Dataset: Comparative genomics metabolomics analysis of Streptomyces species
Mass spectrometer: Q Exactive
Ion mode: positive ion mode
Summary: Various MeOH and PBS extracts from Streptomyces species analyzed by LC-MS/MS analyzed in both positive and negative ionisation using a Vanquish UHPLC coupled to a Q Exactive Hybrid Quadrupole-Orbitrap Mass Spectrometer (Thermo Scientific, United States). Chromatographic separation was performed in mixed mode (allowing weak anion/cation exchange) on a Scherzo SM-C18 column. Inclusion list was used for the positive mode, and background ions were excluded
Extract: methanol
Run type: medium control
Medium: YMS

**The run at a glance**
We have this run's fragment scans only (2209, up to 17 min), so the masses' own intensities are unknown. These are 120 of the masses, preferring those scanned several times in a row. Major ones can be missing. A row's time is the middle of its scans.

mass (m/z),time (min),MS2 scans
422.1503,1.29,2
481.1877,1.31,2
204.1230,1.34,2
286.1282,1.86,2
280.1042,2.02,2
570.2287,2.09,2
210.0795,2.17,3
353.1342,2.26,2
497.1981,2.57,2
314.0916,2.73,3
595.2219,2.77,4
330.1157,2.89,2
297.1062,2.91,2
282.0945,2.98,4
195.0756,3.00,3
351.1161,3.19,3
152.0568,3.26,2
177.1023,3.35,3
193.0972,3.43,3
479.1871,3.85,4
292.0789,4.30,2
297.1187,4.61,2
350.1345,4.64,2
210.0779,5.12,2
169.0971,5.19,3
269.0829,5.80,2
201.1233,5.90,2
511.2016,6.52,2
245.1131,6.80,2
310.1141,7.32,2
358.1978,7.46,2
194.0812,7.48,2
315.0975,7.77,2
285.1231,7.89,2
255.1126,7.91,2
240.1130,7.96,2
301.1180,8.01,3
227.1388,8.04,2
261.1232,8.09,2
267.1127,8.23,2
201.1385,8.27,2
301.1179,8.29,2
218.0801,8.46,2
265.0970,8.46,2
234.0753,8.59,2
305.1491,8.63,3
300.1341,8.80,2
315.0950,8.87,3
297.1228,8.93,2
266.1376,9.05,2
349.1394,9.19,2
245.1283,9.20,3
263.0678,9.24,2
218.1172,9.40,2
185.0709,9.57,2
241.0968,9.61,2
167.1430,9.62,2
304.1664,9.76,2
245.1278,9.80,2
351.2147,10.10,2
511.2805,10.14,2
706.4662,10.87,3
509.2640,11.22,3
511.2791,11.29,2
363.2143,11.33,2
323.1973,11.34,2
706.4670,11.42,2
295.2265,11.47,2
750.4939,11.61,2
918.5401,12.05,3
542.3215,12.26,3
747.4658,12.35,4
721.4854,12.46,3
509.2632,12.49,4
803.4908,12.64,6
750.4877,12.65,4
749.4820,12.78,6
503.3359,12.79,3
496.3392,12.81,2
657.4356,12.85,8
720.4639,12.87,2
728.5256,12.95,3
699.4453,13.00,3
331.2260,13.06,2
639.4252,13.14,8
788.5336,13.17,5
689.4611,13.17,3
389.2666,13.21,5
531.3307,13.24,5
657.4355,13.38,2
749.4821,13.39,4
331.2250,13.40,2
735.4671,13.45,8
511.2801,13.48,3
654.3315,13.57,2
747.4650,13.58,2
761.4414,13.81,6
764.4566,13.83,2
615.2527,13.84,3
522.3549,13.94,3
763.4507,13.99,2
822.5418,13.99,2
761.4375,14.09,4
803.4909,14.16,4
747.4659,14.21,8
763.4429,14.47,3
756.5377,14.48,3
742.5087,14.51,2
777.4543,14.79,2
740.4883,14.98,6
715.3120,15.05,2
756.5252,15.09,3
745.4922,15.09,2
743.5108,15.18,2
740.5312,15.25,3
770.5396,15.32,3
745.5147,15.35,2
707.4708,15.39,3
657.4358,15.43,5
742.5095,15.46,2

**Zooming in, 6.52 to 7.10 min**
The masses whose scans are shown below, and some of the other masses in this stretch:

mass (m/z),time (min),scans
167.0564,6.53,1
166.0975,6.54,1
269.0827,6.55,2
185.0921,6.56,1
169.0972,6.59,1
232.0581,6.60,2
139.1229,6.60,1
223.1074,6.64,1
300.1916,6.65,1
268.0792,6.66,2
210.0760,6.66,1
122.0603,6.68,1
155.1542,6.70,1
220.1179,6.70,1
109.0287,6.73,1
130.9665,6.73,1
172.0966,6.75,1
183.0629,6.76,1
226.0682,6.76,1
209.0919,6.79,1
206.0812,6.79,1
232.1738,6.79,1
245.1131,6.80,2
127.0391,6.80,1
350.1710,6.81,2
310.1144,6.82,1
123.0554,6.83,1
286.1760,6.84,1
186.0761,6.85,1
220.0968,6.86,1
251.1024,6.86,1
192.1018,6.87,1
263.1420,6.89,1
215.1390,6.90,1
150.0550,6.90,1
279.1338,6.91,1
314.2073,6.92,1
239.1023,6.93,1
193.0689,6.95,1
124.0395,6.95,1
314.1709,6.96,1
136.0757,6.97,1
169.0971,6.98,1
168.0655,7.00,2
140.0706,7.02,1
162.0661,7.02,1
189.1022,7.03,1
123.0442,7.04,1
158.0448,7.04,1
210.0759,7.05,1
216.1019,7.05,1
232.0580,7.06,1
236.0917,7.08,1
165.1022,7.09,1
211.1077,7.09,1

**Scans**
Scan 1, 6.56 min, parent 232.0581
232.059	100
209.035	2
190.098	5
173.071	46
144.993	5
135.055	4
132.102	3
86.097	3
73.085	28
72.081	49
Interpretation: Ion formula probably C10H11NNaO4+. This ion alone may not settle the call.

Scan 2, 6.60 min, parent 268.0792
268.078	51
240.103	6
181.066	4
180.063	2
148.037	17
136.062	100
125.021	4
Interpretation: Ion formula probably C10H15NNaO6+. May be an in-source fragment.

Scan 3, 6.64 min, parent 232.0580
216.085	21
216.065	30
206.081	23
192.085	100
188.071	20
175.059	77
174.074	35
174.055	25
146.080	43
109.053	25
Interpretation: Ion formula C10H11NNaO4+; adduct and structure open. This ion alone may not settle the call. Much of the strong signal is not assigned to this ion.

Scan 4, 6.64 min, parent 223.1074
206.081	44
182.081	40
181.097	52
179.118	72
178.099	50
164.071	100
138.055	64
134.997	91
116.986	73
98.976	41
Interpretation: Neutral losses: NH3 to 206.081, C2H2O to 181.097, CO2 to 179.118. Ion formula probably C11H15N2O3+.

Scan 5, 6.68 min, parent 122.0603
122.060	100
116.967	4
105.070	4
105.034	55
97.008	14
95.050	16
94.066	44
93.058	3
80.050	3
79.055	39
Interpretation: Neutral losses: NH3 to 105.034, HCN to 95.050, CO to 94.066, HNCO to 79.055. [M+H]+ of C7H7NO; best candidate, uncertain: Benzamide, NC(=O)c1ccccc1.
Chance of each structure for C7H7NO [M+H]+: Benzamide, NC(=O)c1ccccc1 0.63; 4-azatricyclo[3.3.0.02,8]oct-6-en-3-one, O=C1NC2C=CC3C1C23 0.17; 2-cyclopenta-2,4-dien-1-ylideneacetamide, NC(=O)C=C1C=CC=C1 0.04; 2-azabicyclo[2.2.2]octa-5,7-dien-3-one, O=C1NC2C=CC1C=C2 0.03; not listed 0.13

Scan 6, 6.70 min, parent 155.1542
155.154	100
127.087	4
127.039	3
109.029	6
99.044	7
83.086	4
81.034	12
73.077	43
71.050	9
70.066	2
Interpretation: Ion formula probably C9H19N2+.

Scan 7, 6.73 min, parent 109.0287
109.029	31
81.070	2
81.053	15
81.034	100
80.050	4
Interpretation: Ion formula C6H5O2+; adduct and structure open.

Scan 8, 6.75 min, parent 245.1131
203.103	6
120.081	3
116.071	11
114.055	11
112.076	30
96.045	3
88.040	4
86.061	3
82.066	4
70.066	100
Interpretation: Likely formula C10H16N2O5 ([M+H]+, ion C10H17N2O5+). Likely class: Carboxylic acids and derivatives.
Chance of each structure for C10H16N2O5 [M+H]+: CC(=O)N1CCCC1C(=O)NC(CO)C(=O)O (in silico) 0.09; Prolylglutamic acid, O=C(O)CCC(NC(=O)C1CCCN1)C(=O)O 0.03; not listed 0.88

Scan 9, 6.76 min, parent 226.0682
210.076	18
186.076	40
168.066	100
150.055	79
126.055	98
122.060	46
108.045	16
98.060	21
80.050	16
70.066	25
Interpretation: Ion formula probably C8H13NNaO5+. This ion alone may not settle the call.

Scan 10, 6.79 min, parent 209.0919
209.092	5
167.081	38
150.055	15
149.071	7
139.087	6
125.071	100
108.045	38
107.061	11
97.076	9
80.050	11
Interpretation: Likely formula C10H12N2O3 ([M+H]+, ion C10H13N2O3+).

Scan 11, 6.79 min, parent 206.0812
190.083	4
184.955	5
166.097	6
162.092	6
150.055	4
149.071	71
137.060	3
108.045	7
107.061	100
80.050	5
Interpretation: Ion formula C11H12NO3+; adduct and structure open. This ion alone may not settle the call. Much of the strong signal is not assigned to this ion.

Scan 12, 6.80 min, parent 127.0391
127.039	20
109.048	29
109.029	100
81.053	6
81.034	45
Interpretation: Ion formula C6H7O3+; adduct and structure open.

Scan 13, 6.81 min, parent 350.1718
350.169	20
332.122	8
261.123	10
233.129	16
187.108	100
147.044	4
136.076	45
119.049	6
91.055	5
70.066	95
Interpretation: [M+H]+ of C17H23N3O5; a weak lead is Tyr-Pro-Ala, CC(NC(=O)C1CCCN1C(=O)C(N)Cc1ccc(O)cc1)C(=O)O or something close to it.

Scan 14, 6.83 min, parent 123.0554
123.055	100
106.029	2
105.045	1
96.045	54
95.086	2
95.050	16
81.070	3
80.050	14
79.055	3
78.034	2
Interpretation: Likely formula C6H6N2O ([M+H]+, ion C6H7N2O+). Likely class: Pyridines and derivatives.
Chance of each structure for C6H6N2O [M+H]+: Nicotinamide, NC(=O)c1cccnc1 0.25; Picolinamide, NC(=O)c1ccccn1 0.11; not listed 0.64

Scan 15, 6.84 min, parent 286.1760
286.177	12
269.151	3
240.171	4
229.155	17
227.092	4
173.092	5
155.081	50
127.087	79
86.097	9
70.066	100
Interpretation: Likely formula C13H23N3O4 ([M+H]+, ion C13H24N3O4+).
Chance of each structure for C13H23N3O4 [M+H]+: Gly-Pro-Ile, CCC(C)C(NC(=O)C1CCCN1C(=O)CN)C(=O)O 0.15; Gly-Pro-Leu, CC(C)CC(NC(=O)C1CCCN1C(=O)CN)C(=O)O 0.10; not listed 0.75

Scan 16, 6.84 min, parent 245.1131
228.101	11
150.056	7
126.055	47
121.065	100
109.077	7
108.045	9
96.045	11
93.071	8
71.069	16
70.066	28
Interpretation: Likely formula C10H16N2O5 ([M+H]+, ion C10H17N2O5+). A better scan would help confirm this.

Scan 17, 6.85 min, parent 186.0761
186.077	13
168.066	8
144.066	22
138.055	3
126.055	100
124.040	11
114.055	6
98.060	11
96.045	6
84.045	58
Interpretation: Ion formula C8H12NO4+; adduct and structure open.

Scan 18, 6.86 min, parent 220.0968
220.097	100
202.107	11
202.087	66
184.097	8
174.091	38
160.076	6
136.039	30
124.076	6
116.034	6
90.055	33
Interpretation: Ion formula C12H14NO3+; adduct and structure open.

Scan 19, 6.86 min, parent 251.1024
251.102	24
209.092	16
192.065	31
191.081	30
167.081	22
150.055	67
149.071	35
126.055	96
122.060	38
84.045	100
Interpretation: Ion formula C12H15N2O4+; adduct and structure open.

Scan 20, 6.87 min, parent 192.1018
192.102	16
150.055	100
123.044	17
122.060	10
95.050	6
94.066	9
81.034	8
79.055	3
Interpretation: Ion formula C11H14NO2+; adduct and structure open.

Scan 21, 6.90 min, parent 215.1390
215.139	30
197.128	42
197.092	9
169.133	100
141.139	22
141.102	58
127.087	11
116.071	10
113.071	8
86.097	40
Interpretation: Likely formula C10H18N2O3 ([M+H]+, ion C10H19N2O3+).
Chance of each structure for C10H18N2O3 [M+H]+: CC(C)CC1NC(=O)C(C(C)O)NC1=O 0.23; 3-butan-2-yl-6-(1-hydroxyethyl)piperazine-2,5-dione, CCC(C)C1NC(=O)C(C(C)O)NC1=O (in silico) 0.10; CC(C)CC1NC(C(C)C(=O)O)NC1=O 0.03; not listed 0.64

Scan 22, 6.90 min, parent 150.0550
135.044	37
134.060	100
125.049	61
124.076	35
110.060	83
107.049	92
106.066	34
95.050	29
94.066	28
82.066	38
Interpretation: Neutral losses: HNCO to 107.049, CO2 to 106.066. Ion formula C8H8NO2+; adduct and structure open.

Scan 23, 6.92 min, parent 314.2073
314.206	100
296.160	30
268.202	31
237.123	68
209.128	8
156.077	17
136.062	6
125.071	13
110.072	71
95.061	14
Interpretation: Ion formula C15H28N3O4+; adduct and structure open.

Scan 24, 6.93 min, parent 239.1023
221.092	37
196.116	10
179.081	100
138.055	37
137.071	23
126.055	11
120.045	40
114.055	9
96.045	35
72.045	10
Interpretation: Ion formula C11H15N2O4+; adduct and structure open.

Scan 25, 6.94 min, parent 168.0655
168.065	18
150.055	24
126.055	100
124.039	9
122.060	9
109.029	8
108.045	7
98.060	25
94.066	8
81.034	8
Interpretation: Ion formula C8H10NO3+; adduct and structure open.

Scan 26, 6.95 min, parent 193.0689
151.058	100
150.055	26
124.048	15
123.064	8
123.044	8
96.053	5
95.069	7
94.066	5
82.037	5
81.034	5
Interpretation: Neutral losses: C2H2O to 151.058. Ion formula C10H10NO3+; adduct and structure open. The selected precursor is its M+1 isotope peak.

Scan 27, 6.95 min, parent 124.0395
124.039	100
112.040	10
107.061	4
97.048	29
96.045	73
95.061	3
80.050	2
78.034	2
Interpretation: Likely formula C6H5NO2 ([M+H]+, ion C6H6NO2+).

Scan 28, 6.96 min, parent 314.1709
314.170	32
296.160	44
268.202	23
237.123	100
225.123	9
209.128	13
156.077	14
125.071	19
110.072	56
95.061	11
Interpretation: Ion formula probably C14H24N3O5+.

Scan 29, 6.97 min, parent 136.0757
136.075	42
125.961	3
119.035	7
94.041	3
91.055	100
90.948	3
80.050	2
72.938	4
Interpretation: Ion formula C8H10NO+; adduct and structure open. Likely class: Benzene and substituted derivatives.

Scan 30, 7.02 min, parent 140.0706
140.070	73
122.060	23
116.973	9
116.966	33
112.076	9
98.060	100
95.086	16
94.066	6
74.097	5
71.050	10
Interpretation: Ion formula C7H10NO2+; adduct and structure open.

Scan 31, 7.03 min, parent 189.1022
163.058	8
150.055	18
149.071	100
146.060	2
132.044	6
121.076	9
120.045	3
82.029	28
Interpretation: Ion formula C11H13N2O+; adduct and structure open.

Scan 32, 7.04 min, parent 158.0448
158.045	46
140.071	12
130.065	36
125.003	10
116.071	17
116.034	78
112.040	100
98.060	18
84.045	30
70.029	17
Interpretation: Ion formula C6H8NO4+; adduct and structure open.
Chance of each structure: 3-hydroxy-2-(2-oxopropanoylamino)propanoic acid, CC(=O)C(=O)NC(CO)C(=O)O as [M+H-H2O]+ 0.08; 2-(ethynylamino)butanedioic acid, C#CNC(CC(=O)O)C(=O)O as [M+H]+ 0.08; Clavam-2-carboxylate, O=C(O)C1CN2C(=O)CC2O1 as [M+H]+ 0.04; not listed 0.80

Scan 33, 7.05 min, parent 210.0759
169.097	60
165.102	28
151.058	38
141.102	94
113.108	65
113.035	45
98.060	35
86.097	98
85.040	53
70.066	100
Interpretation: Likely formula C10H11NO4 ([M+H]+, ion C10H12NO4+). Much of the strong signal is not assigned to this ion.

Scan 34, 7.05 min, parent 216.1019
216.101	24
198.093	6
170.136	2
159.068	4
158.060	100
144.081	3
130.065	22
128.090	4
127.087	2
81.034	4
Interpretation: Likely formula C13H13NO2 ([M+H]+, ion C13H14NO2+).

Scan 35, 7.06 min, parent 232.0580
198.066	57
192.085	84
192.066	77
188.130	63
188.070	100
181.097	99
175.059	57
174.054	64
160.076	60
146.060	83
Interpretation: Elutes with scan 33, and together they fit one molecule, C10H11NO4, as [M+H]+ there and [M+Na]+ here. The ion is then C10H11NNaO4+.

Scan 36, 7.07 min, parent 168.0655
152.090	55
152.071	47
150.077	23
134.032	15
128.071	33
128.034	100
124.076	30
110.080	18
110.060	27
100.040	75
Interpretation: Likely formula C8H9NO3 ([M+H]+, ion C8H10NO3+).

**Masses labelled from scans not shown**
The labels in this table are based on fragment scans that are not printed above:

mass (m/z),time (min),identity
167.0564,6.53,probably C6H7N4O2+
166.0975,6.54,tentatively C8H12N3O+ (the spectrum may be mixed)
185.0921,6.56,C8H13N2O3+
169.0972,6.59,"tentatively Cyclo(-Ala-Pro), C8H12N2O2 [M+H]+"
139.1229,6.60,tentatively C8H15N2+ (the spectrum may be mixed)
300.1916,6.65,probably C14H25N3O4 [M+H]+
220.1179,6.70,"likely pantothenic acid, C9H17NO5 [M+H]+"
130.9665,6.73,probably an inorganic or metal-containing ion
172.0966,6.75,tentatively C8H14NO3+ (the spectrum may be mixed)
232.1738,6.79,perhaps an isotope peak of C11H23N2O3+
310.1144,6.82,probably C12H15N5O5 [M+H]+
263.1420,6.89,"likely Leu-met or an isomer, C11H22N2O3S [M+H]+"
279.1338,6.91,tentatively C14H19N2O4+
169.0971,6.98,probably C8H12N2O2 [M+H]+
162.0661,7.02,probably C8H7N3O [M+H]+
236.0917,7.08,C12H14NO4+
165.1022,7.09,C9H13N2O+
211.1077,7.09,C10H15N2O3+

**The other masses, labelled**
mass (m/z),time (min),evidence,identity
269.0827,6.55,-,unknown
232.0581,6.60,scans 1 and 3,tentatively C10H11NNaO4+
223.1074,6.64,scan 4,tentatively C11H15N2O3+
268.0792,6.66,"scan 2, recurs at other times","tentatively C10H15NNaO6+ (perhaps background, or a peak's tail)"
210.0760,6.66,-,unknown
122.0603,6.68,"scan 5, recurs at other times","tentatively Benzamide, C7H7NO [M+H]+ (perhaps background, or a peak's tail)"
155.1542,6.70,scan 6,tentatively C9H19N2+
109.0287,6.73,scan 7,C6H5O2+
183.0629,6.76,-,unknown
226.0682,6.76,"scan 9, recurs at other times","tentatively C8H13NNaO5+ (perhaps background, or a peak's tail)"
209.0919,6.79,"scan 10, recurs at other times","probably C10H12N2O3 [M+H]+ (perhaps background, or a peak's tail)"
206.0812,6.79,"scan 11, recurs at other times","probably C11H12NO3+ (the spectrum may be mixed) (perhaps background, or a peak's tail)"
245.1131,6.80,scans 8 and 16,probably C10H16N2O5 [M+H]+
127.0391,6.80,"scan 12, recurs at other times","C6H7O3+ (perhaps background, or a peak's tail)"
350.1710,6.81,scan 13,"tentatively Tyr-Pro-Ala or an isomer, C17H23N3O5 [M+H]+"
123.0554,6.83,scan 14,probably C6H6N2O [M+H]+
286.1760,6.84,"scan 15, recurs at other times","probably C13H23N3O4 [M+H]+ (perhaps background, or a peak's tail)"
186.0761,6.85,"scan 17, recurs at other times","C8H12NO4+ (perhaps background, or a peak's tail)"
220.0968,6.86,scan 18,C12H14NO3+
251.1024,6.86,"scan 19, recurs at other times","C12H15N2O4+ (perhaps background, or a peak's tail)"
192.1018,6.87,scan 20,C11H14NO2+
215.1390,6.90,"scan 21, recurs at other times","probably C10H18N2O3 [M+H]+ (perhaps background, or a peak's tail)"
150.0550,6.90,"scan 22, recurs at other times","C8H8NO2+ (perhaps background, or a peak's tail)"
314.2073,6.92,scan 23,C15H28N3O4+
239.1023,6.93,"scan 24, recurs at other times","C11H15N2O4+ (perhaps background, or a peak's tail)"
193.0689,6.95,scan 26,perhaps an isotope peak of C10H10NO3+
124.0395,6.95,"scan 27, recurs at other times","probably C6H5NO2 [M+H]+ (perhaps background, or a peak's tail)"
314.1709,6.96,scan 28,tentatively C14H24N3O5+
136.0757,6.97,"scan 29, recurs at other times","C8H10NO+ (perhaps background, or a peak's tail)"
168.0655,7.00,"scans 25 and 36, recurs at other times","probably C8H9NO3 [M+H]+ (perhaps background, or a peak's tail)"
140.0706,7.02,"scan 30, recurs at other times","C7H10NO2+ (perhaps background, or a peak's tail)"
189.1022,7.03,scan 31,C11H13N2O+
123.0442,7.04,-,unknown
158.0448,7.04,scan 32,C6H8NO4+
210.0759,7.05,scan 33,probably C10H11NO4 [M+H]+ (the spectrum may be mixed)
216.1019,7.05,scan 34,probably C13H13NO2 [M+H]+
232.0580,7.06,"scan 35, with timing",probably [M+Na]+ of the molecule that gives 210.0759 (C10H11NO4)

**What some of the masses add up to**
- At 7.05 min, 2 masses probably come from one molecule, C10H11NO4: 210.0759 [M+H]+ and 232.0580 [M+Na]+.